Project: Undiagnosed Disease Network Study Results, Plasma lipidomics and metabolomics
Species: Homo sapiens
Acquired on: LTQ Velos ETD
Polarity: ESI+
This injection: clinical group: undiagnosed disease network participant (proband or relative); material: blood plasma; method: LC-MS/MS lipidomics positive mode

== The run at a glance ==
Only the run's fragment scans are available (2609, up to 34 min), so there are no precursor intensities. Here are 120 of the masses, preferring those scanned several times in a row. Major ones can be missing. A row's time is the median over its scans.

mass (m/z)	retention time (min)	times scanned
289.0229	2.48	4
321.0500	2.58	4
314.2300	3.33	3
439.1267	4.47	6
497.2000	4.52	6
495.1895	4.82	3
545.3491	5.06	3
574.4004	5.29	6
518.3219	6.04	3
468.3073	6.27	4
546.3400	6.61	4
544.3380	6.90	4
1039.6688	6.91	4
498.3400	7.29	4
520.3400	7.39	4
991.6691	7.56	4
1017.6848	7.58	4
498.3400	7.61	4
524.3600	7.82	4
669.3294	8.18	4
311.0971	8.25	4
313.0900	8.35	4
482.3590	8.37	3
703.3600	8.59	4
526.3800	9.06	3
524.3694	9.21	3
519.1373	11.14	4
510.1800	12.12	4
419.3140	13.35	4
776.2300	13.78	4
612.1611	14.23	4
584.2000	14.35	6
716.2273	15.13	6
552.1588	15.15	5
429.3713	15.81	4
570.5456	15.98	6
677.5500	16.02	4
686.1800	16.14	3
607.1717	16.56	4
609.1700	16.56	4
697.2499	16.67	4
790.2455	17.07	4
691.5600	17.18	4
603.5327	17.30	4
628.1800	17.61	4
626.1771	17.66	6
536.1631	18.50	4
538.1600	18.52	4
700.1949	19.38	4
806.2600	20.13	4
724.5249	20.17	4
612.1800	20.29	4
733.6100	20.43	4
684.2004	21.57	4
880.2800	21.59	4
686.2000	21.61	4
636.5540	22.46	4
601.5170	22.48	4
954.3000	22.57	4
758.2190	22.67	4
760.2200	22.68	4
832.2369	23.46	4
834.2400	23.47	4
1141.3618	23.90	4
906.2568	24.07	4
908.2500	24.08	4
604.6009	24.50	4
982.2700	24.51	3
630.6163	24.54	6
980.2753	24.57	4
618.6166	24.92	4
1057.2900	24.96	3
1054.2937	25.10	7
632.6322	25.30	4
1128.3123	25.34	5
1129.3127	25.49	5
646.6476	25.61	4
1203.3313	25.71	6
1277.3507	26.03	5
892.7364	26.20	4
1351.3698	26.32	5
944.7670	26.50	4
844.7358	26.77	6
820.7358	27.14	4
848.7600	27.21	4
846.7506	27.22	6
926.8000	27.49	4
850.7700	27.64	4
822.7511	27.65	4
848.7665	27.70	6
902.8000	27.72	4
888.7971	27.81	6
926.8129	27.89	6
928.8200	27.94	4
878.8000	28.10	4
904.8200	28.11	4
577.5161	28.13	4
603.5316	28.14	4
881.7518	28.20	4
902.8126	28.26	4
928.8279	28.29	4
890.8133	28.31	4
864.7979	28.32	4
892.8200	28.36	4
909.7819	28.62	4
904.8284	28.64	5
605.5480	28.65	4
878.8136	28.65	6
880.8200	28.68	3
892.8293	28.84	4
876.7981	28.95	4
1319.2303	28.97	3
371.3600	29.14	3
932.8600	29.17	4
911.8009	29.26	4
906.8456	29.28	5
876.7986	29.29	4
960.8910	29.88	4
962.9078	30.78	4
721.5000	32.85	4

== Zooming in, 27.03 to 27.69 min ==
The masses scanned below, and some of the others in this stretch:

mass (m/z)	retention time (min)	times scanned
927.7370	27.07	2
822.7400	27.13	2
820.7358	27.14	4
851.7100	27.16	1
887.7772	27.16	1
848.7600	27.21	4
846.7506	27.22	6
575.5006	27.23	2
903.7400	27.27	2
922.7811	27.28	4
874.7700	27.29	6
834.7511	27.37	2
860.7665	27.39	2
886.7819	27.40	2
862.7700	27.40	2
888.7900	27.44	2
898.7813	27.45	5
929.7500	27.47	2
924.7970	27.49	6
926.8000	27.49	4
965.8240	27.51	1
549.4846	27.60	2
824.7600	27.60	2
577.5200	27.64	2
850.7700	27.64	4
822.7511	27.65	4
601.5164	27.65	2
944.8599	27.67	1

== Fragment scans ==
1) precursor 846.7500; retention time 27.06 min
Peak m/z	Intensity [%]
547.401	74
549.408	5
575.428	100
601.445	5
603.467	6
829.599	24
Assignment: Tentative composition C53H100NO6+. A better scan would help confirm this. Much of the strong signal is not assigned to this ion.

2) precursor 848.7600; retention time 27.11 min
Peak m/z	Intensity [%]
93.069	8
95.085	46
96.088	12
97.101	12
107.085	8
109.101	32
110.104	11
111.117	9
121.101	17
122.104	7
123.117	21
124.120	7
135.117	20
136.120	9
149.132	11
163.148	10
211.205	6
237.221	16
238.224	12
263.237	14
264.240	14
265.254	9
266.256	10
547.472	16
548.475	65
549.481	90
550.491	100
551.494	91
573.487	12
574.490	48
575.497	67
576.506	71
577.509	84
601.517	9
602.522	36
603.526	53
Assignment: Tentative composition C53H100NO6+. The selected precursor is its M+2 isotope peak.

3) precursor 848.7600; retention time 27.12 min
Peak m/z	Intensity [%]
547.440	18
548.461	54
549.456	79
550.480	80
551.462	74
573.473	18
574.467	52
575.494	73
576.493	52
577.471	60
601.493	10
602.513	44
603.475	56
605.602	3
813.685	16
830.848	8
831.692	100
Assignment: Tentative composition C53H100NO6+. The selected precursor is its M+2 isotope peak.

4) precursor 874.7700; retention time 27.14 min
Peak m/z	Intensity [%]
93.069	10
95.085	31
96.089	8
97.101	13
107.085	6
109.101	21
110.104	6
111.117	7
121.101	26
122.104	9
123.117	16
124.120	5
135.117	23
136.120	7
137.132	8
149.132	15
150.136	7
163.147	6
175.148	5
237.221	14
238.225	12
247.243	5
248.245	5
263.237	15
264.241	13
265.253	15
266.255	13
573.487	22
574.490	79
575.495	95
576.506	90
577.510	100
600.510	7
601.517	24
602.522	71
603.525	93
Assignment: Tentative composition C55H102NO6+. The selected precursor is its M+2 isotope peak.

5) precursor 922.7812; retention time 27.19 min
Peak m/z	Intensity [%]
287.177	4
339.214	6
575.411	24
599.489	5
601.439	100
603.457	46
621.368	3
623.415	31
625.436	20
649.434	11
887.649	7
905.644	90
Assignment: Tentative composition C59H104NO6+.

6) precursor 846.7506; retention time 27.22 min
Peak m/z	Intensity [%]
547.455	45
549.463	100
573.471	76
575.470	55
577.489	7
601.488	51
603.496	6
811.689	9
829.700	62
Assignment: Ion formula C53H100NO6+; adduct and structure open. Much of the strong signal is not assigned to this ion.

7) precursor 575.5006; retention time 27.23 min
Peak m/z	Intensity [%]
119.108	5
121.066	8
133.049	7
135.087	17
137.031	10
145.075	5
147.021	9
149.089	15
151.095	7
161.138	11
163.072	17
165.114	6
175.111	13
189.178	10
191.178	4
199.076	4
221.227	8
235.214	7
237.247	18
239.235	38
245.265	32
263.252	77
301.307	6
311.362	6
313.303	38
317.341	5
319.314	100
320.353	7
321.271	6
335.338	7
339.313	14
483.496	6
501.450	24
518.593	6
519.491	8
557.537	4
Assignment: Ion formula C37H67O4+; adduct and structure open. A better scan would help confirm this. Much of the strong signal is not assigned to this ion.

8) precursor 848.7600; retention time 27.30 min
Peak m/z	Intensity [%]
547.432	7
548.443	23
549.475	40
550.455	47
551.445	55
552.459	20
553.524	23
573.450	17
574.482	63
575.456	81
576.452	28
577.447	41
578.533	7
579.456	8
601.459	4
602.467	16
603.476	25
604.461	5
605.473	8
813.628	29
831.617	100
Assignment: Ion formula C53H100NO6+; adduct and structure open. The selected precursor is its M+2 isotope peak.

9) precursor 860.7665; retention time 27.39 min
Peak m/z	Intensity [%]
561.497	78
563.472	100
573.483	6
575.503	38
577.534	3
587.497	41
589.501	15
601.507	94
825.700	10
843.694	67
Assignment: Tentative composition C54H102NO6+.

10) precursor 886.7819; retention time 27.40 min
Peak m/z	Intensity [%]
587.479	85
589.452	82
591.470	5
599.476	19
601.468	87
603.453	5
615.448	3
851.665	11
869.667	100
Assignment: Tentative composition C56H104NO6+. Much of the strong signal is not assigned to this ion.

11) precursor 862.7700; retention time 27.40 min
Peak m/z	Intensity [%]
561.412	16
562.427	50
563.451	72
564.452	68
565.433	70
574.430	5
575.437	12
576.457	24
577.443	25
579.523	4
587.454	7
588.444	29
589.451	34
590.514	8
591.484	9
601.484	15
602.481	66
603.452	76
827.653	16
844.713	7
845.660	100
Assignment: Tentative composition C54H102NO6+. The selected precursor is its M+2 isotope peak.

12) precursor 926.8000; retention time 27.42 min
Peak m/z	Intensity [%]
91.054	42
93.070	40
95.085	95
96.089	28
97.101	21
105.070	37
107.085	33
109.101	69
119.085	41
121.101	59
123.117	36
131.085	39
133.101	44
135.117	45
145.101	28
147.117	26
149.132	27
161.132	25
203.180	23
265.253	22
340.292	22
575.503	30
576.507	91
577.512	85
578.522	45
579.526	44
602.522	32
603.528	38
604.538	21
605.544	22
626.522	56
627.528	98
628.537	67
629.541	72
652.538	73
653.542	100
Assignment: Tentative composition C59H106NO6+. The selected precursor is its M+2 isotope peak.

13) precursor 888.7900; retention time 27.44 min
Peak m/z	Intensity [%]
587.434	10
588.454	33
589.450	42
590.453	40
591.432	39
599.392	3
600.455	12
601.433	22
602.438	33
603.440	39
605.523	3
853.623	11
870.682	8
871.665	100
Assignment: Tentative composition C56H104NO6+. The selected precursor is its M+2 isotope peak.

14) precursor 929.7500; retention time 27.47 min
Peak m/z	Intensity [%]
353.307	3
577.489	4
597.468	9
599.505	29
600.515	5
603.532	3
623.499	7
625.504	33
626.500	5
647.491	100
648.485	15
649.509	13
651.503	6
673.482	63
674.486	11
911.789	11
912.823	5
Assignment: Ion formula C59H102NaO6+; adduct and structure open. A better scan would help confirm this.

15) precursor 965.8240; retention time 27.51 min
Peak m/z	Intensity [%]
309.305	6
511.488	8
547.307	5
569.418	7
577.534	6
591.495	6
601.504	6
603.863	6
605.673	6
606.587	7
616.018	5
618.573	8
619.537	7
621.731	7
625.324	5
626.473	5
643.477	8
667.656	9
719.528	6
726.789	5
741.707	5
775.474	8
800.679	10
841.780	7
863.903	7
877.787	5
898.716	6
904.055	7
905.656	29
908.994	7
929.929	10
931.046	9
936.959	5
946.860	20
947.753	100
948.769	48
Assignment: Tentative composition C61H109N2O6+. This ion alone may not settle the call.

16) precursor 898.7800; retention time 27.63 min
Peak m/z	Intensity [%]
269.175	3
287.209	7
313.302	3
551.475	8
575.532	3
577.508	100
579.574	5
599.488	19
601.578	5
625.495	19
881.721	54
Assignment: Tentative composition C57H104NO6+.
Peak formulas, by exact mass: 599.488: C38H65NO4+• | 577.508: C36H67NO4+•

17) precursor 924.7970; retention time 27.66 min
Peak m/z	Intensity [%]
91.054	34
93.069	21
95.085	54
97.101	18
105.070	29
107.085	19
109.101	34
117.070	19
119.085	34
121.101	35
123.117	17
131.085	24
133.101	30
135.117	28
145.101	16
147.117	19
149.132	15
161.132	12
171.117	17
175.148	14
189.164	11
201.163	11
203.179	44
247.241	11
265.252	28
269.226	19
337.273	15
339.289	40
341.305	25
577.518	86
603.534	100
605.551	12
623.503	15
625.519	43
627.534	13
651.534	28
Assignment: [M+NH4]+ of TG 56:6, C59H102O6 (rule-based lipid annotation). Only the total of carbons and double bonds is known.
Peak formulas, by exact mass: 651.534: C43H71O4+ | 627.534: C41H71O4+ | 625.519: C41H69O4+ | 623.503: C41H67O4+ | 605.551: C39H73O4+ | 603.534: C39H71O4+ | 577.518: C37H69O4+ | 341.305: C21H41O3+ | 339.289: C21H39O3+ | 337.273: C21H37O3+ | 269.226: C20H29+ | 265.252: C18H33O+ | 247.241: C18H31+ | 203.179: C15H23+ | 201.163: C15H21+ | 189.164: C14H21+ | 175.148: C13H19+ | 171.117: C13H15+ | 161.132: C12H17+ | 149.132: C11H17+ | 147.117: C11H15+ | 145.101: C11H13+ | 135.117: C10H15+ | 133.101: C10H13+ | 131.085: C10H11+ | 123.117: C9H15+ | 121.101: C9H13+ | 119.085: C9H11+ | 117.070: C9H9+ | 109.101: C8H13+ | 107.085: C8H11+ | 105.070: C8H9+ | 97.101: C7H13+ | 95.085: C7H11+ | 93.069: C7H9+ | 91.054: C7H7+

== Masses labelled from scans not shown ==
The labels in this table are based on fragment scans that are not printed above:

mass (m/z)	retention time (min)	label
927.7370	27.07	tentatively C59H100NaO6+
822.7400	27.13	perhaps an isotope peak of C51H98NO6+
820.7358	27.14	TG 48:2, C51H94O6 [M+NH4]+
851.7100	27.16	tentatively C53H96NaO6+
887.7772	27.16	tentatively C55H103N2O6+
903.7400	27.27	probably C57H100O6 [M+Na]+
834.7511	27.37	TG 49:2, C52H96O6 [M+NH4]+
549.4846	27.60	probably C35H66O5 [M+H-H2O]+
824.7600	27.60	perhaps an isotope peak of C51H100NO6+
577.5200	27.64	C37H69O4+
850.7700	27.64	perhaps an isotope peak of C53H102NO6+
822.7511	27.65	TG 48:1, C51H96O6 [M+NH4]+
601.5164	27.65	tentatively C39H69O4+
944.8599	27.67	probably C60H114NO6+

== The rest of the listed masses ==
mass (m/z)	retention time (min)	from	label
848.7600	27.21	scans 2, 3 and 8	perhaps an isotope peak of C53H100NO6+
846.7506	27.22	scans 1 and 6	tentatively C53H100NO6+ (the spectrum may be mixed)
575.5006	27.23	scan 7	probably C37H67O4+ (the spectrum may be mixed)
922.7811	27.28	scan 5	tentatively C59H104NO6+
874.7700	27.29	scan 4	perhaps an isotope peak of C55H102NO6+
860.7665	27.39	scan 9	tentatively C54H102NO6+
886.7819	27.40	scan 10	tentatively C56H104NO6+ (the spectrum may be mixed)
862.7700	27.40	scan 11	perhaps an isotope peak of C54H102NO6+
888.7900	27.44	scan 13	perhaps an isotope peak of C56H104NO6+
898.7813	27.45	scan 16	tentatively C57H104NO6+
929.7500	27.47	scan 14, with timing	probably [M+Na]+ of the molecule that gives 924.7970 (TG 56:6)
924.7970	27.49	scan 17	TG 56:6, C59H102O6 [M+NH4]+
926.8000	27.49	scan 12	perhaps an isotope peak of C59H106NO6+
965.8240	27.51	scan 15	tentatively C61H109N2O6+

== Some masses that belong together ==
- At 27.49 min, 2 masses probably come from one molecule, TG 56:6 (C59H102O6): 924.7970 [M+NH4]+ and 929.7500 [M+Na]+.